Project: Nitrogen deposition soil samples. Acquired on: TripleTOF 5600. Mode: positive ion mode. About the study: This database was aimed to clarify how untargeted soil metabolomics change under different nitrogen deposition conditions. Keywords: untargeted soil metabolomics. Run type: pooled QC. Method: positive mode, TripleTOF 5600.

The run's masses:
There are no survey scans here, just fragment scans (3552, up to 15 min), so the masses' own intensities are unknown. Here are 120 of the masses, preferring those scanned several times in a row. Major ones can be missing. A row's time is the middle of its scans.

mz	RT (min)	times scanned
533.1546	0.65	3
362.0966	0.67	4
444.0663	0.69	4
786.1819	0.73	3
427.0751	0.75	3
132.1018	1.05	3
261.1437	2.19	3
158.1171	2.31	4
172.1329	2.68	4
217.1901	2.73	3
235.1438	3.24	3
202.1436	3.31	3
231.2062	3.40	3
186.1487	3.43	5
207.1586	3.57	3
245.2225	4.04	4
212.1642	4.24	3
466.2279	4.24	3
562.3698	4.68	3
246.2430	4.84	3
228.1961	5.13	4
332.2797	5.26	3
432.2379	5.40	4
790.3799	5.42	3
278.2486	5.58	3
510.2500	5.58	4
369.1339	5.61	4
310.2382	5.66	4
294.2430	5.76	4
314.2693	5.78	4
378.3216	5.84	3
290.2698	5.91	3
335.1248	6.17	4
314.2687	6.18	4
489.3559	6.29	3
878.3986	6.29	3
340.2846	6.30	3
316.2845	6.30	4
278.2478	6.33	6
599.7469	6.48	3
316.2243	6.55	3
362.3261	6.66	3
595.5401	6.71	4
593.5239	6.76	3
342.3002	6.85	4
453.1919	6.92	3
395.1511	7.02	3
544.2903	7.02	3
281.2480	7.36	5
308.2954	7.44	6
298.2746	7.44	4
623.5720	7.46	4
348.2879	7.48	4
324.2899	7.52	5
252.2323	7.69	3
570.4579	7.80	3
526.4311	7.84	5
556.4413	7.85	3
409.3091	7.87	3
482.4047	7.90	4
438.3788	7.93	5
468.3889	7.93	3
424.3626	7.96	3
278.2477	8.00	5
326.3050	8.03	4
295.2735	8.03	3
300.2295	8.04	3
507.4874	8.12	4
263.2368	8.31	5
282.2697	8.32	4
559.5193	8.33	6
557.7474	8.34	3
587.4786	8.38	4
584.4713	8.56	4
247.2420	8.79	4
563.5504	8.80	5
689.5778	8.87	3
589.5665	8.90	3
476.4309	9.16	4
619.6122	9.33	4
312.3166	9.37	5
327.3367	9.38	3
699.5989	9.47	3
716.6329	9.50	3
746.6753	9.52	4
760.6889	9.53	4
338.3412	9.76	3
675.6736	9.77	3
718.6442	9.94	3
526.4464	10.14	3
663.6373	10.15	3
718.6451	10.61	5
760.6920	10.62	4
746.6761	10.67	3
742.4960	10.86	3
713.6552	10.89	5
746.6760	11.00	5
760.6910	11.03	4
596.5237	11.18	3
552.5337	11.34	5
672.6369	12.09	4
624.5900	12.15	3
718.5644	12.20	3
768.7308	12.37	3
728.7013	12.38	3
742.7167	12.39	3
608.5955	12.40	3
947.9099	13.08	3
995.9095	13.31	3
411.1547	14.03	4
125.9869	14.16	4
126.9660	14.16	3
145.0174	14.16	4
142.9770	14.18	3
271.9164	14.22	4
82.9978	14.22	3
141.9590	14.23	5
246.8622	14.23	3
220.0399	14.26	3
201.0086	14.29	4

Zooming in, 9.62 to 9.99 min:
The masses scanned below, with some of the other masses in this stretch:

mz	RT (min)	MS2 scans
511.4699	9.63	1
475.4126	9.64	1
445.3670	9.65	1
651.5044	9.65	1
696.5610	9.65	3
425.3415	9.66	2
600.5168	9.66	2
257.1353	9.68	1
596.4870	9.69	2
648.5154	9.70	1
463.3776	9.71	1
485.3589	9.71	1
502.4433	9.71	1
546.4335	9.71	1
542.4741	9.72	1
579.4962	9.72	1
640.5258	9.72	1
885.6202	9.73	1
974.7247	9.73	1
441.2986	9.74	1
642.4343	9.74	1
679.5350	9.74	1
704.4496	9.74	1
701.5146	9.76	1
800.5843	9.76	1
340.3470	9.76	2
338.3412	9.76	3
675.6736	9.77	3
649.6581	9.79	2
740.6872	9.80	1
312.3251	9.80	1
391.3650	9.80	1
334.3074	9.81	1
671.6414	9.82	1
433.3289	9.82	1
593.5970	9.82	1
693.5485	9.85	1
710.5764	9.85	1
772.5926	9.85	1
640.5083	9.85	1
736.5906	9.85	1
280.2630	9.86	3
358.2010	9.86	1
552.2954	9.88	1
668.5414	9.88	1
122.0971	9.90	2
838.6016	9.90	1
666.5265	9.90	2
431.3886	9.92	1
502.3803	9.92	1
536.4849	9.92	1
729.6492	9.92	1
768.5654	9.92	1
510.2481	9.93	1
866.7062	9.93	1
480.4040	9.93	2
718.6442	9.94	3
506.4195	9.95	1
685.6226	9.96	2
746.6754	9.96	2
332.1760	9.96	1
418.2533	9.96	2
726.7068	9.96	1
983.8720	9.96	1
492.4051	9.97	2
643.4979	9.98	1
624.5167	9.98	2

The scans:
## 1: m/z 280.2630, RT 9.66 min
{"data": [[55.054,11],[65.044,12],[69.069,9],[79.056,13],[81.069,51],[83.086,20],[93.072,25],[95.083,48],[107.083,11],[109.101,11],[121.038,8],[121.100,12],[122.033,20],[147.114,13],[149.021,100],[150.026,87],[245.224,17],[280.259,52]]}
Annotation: Fragments with one fitting formula: 83.086 C6H11+, 69.069 C5H9+, 55.054 C4H7+. No formula scored well. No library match.

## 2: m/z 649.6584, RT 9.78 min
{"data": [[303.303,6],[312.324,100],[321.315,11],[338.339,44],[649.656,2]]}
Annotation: Best ion formula, uncertain: C42H85N2O2+.
Assigned peaks:
  312.324 C20H42NO+
  321.315 C22H41O+
  338.339 C22H44NO+
  649.656 C42H85N2O2+ precursor

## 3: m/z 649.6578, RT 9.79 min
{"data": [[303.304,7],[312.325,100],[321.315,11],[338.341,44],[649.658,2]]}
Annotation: Best ion formula, uncertain: C42H85N2O2+.
Assigned peaks:
  303.304 C22H39+
  312.325 C20H42NO+
  321.315 C22H41O+
  338.341 C22H44NO+
  649.658 C42H85N2O2+ precursor

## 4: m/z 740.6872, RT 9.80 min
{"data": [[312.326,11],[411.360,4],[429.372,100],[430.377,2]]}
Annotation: Tentative formulas, best first: C49H90NO3+, score 0.47. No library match.

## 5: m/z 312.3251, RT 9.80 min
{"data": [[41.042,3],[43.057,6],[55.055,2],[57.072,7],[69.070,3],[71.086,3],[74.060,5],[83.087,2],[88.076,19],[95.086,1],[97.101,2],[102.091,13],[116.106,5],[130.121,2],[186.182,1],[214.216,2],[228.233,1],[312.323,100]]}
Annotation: Fragments with one fitting formula: 97.101 C7H13+, 95.086 C7H11+, 88.076 C4H10NO+, 83.087 C6H11+, 74.060 C3H8NO+, 71.086 C5H11+, 69.070 C5H9+, 55.055 C4H7+. No formula scored well. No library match.

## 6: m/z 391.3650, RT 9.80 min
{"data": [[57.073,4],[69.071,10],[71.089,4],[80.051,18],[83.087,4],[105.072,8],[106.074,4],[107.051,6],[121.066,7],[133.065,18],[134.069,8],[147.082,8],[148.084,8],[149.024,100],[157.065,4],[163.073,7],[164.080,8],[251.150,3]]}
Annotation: Fragments with one fitting formula: 80.051 C5H6N+, 69.071 C5H9+. No formula scored well. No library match.

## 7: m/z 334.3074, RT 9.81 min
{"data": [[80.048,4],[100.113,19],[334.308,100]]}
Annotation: Tentatively Icosanamide, CCCCCCCCCCCCCCCCCCCC(N)=O or a related isomer (C20H41NO, [M+Na]+). Class: Fatty Acyls. This ion alone may not settle the call.
Assigned peaks:
  80.048 C3H7NNa+
  100.113 C6H14N+
  334.308 C20H41NNaO+ precursor

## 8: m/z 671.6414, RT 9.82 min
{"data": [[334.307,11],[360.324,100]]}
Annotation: Best ion formula, uncertain: C42H84N2NaO2+.
Candidates for C42H84N2O2 [M+Na]+, with the chance of each:
  N-[1-(icosanoylamino)ethyl]icosanamide, CCCCCCCCCCCCCCCCCCCC(=O)NC(C)NC(=O)CCCCCCCCCCCCCCCCCCC (0.46)
  something else (0.54)
Assigned peaks:
  334.307 C20H41NNaO+

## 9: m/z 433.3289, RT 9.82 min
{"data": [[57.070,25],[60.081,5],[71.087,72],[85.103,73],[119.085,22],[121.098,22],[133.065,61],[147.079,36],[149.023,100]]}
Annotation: Tentatively CCCCCCCCCCOC(=O)c1ccccc1C(=O)OCCC(C)CC(C)(C)C or a related isomer (C27H44O4, [M+H]+). Class: Benzene and substituted derivatives.
Assigned peaks:
  57.070 C4H9+
  71.087 C5H11+
  119.085 C9H11+
  133.065 C9H9O+
  147.079 C10H11O+
  149.023 C8H5O3+

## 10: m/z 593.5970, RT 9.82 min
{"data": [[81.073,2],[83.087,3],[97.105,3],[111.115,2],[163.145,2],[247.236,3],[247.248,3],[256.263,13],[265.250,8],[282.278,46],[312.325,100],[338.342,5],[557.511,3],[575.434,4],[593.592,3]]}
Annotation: Tentative formulas, best first: C38H77N2O2+, score 0.75. If right, neutral C38H76N2O2, [M+H]+. Under C38H77N2O2+: peaks explained: 338.342 C22H44NO+, 312.325 C20H42NO+, 282.278 C18H36NO+, 256.263 C16H34NO+. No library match.

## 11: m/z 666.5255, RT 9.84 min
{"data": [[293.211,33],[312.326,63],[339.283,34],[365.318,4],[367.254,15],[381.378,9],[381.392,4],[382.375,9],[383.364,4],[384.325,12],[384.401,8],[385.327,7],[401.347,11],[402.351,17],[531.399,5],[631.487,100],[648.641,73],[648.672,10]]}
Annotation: Best ion formula, uncertain: C39H72NO7+. This scan alone may not settle the call.

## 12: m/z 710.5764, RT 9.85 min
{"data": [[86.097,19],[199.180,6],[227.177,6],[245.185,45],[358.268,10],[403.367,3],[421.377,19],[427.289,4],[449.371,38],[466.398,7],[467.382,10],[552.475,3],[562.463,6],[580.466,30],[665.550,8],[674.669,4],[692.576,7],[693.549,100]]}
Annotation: Best ion formula, uncertain: C39H76N5O6+.
Assigned peaks:
  86.097 C5H12N+
  199.180 C11H23N2O+
  227.177 C12H23N2O2+
  245.185 C12H25N2O3+
  358.268 C18H36N3O4+
  580.466 C33H62N3O5+
  693.549 C39H73N4O6+ (loss of NH3)

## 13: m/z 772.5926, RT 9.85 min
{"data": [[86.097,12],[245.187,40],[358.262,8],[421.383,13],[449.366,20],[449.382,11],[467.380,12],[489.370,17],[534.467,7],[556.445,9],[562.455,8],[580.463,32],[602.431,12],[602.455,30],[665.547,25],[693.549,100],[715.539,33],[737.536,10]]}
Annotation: Fragments with one fitting formula: 86.097 C5H12N+. No formula scored well. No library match.

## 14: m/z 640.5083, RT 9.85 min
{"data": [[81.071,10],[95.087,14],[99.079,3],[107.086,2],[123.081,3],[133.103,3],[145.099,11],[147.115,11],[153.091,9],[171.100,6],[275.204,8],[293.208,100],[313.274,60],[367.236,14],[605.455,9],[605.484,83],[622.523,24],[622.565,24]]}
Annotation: Fragments with one fitting formula: 95.087 C7H11+, 81.071 C6H9+. No formula scored well. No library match.

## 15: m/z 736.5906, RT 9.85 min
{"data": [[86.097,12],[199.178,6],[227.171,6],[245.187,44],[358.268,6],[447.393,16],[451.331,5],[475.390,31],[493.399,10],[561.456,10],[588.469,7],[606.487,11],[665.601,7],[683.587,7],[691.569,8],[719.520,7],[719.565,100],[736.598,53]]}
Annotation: Losses from the precursor: NH3 to 719.565. Fragments with one fitting formula: 86.097 C5H12N+. No formula scored well. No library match.

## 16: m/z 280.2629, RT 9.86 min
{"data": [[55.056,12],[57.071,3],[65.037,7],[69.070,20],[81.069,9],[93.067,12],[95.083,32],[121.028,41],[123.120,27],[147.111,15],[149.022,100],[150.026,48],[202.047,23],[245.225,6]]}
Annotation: Best ion formula, uncertain: C18H34NO+. This scan alone may not settle the call. Some main peaks are unassigned, so the spectrum may be mixed.

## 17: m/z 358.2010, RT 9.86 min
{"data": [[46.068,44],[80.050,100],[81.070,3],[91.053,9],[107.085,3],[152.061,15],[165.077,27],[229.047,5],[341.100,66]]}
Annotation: Best ion formula, uncertain: C21H28NO4+.
Assigned peaks:
  80.050 C5H6N+
  91.053 C7H7+

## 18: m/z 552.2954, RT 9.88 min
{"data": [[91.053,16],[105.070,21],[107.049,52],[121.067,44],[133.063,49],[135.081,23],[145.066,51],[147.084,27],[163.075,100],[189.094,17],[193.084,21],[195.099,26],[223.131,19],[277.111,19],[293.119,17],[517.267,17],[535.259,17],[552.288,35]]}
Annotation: Best ion formula, uncertain: C32H42NO7+. This scan alone may not settle the call.
Assigned peaks:
  91.053 C7H7+
  105.070 C8H9+
  107.049 C7H7O+
  133.063 C9H9O+
  135.081 C9H11O+
  145.066 C10H9O+
  163.075 C10H11O2+
  193.084 C11H13O3+
  223.131 C13H19O3+
  293.119 C19H17O3+

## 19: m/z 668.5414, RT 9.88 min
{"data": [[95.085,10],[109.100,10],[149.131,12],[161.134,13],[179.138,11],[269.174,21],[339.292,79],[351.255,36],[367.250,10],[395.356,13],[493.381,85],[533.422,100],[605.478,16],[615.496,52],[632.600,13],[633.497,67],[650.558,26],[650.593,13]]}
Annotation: Best ion formula, uncertain: C39H74NO7+. This ion alone may not settle the call.
Assigned peaks:
  95.085 C7H11+
  109.100 C8H13+
  149.131 C11H17+
  269.174 C15H25O4+
  339.292 C21H39O3+
  351.255 C21H35O4+
  367.250 C21H35O5+
  605.478 C37H65O6+
  615.496 C39H67O5+ (loss of 2 H2O + NH3)

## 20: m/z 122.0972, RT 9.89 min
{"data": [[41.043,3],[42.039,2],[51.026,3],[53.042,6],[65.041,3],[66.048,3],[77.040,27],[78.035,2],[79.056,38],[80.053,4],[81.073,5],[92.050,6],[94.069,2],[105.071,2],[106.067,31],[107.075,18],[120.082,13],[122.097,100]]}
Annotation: Best ion formula, uncertain: C8H12N+. This scan alone may not settle the call.
Candidates for C8H11N [M+H]+, with the chance of each:
  2,4,6-Trimethylpyridine, Cc1cc(C)nc(C)c1 (0.22)
  2,3,6-trimethylpyridine, Cc1ccc(C)c(C)n1 (0.03)
  something else (0.75)
Assigned peaks:
  78.035 C5H4N+ (loss of C3H8)
  79.056 C6H7+ (loss of C2H5N)
  92.050 C6H6N+ (loss of C2H6)
  105.071 C8H9+ (loss of NH3)
  106.067 C7H8N+ (loss of CH4)
  122.097 C8H12N+ precursor

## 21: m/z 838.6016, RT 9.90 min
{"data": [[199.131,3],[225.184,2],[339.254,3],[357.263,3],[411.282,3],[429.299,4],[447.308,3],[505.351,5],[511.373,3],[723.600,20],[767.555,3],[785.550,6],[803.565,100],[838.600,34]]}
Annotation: Best ion formula, uncertain: C47H84NO11+.
Assigned peaks:
  429.299 C27H41O4+
  505.351 C30H49O6+
  785.550 C47H77O9+ (loss of 2 H2O + NH3)
  803.565 C47H79O10+ (loss of H2O + NH3)
  838.600 C47H84NO11+ precursor

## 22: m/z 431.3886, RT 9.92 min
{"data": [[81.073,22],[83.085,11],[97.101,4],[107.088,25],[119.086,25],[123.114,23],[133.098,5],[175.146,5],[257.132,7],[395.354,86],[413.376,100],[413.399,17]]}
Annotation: Best ion formula, uncertain: C29H51O2+.

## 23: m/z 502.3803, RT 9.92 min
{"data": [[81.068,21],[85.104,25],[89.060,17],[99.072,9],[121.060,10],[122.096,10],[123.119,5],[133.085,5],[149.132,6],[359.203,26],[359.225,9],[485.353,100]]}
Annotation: Losses from the precursor: NH3 to 485.353. Fragments with one fitting formula: 89.060 C4H9O2+. Possible markers: 89.060 (polyethylene glycol unit). No formula scored well. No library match.

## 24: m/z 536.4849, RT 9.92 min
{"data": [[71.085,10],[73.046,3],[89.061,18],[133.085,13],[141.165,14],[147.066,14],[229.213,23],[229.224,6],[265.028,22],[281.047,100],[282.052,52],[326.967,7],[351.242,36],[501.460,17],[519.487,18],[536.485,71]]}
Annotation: Fragments with one fitting formula: 141.165 C10H21+, 89.061 C4H9O2+, 71.085 C5H11+. Possible markers: 89.061 (polyethylene glycol unit). No formula scored well. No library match.

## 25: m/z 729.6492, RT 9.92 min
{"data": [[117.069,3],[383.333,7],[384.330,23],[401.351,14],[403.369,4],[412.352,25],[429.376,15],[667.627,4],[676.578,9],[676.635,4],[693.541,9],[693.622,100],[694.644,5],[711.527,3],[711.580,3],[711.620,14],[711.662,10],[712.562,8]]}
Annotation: Best ion formula, uncertain: C46H85N2O4+.

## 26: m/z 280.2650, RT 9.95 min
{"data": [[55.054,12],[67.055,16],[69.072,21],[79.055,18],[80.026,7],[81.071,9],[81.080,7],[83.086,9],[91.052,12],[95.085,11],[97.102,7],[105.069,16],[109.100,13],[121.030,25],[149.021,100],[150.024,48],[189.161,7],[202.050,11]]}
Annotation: Best ion formula, uncertain: C18H34NO+. This scan alone may not settle the call. Some main peaks are unassigned, so the spectrum may be mixed.

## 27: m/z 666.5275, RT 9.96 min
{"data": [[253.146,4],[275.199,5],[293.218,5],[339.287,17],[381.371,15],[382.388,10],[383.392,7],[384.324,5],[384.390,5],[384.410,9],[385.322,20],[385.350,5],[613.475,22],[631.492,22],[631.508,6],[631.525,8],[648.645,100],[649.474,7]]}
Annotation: Best ion formula, uncertain: C39H72NO7+. This scan alone may not settle the call.

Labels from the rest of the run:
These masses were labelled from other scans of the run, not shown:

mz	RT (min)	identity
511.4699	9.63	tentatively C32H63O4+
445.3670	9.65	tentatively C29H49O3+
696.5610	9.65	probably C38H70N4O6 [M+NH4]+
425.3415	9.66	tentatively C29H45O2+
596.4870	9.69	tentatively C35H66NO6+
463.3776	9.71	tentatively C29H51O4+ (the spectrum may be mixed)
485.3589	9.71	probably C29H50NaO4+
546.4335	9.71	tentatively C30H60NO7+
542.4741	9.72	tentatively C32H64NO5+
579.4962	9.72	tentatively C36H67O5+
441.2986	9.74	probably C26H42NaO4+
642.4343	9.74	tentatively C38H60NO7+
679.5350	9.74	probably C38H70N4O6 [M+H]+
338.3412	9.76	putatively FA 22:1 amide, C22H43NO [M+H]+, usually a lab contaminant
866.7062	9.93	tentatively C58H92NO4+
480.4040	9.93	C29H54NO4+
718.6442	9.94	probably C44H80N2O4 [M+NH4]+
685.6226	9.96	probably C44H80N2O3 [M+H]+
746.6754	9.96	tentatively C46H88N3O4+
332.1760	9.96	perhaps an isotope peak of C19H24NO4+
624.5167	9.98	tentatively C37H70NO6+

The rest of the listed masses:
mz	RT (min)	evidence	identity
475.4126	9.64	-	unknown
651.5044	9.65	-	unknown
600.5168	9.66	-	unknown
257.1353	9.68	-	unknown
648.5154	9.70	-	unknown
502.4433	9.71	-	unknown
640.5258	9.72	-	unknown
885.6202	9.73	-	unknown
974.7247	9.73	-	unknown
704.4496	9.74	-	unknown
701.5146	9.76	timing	probably [M+Na]+ of the molecule that gives 679.5350 (C38H70N4O6)
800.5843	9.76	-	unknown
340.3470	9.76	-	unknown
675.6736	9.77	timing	probably [2M+H]+ of the molecule that gives 338.3412 (putatively FA 22:1 amide), usually a lab contaminant
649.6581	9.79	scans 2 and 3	tentatively C42H85N2O2+
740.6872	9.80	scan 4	unknown
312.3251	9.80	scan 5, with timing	probably [M+H]+ of the molecule that gives 334.3074 (tentatively Icosanamide or an isomer)
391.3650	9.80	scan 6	unknown
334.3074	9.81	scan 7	tentatively Icosanamide or an isomer, C20H41NO [M+Na]+
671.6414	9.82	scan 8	tentatively C42H84N2NaO2+
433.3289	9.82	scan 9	tentatively CCCCCCCCCCOC(=O)c1ccccc1C(=O)OCCC(C)CC(C)(C)C or an isomer, C27H44O4 [M+H]+, usually a lab contaminant
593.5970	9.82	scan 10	unknown
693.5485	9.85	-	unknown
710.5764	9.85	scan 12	tentatively C39H76N5O6+
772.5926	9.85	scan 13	unknown
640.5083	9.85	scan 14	unknown
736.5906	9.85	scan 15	unknown
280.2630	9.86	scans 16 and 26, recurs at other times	tentatively C18H34NO+ (the spectrum may be mixed) (perhaps background, or a peak's tail)
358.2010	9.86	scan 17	tentatively C21H28NO4+
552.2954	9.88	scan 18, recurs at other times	tentatively C32H42NO7+ (perhaps background, or a peak's tail)
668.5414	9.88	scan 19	tentatively C39H74NO7+
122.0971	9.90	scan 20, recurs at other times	tentatively C8H12N+ (perhaps background, or a peak's tail)
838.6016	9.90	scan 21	tentatively C47H84NO11+
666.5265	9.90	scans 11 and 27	tentatively C39H72NO7+
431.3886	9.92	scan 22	tentatively C29H51O2+
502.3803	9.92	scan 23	unknown
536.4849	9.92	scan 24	unknown
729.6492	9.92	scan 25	tentatively C46H85N2O4+
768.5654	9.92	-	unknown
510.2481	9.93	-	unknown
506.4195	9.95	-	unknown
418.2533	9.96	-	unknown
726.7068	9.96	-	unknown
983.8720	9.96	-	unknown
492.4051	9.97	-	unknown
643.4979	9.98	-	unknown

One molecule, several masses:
- At 9.74 min, 2 masses probably come from one molecule, C38H70N4O6: 679.5350 [M+H]+ and 701.5146 [M+Na]+.
- At 9.76 min, 2 masses probably come from one molecule, putatively FA 22:1 amide (C22H43NO), usually a lab contaminant: 338.3412 [M+H]+ and 675.6736 [2M+H]+.
- At 9.81 min, 2 masses probably come from one molecule, tentatively Icosanamide or an isomer (C20H41NO): 334.3074 [M+Na]+ and 312.3251 [M+H]+.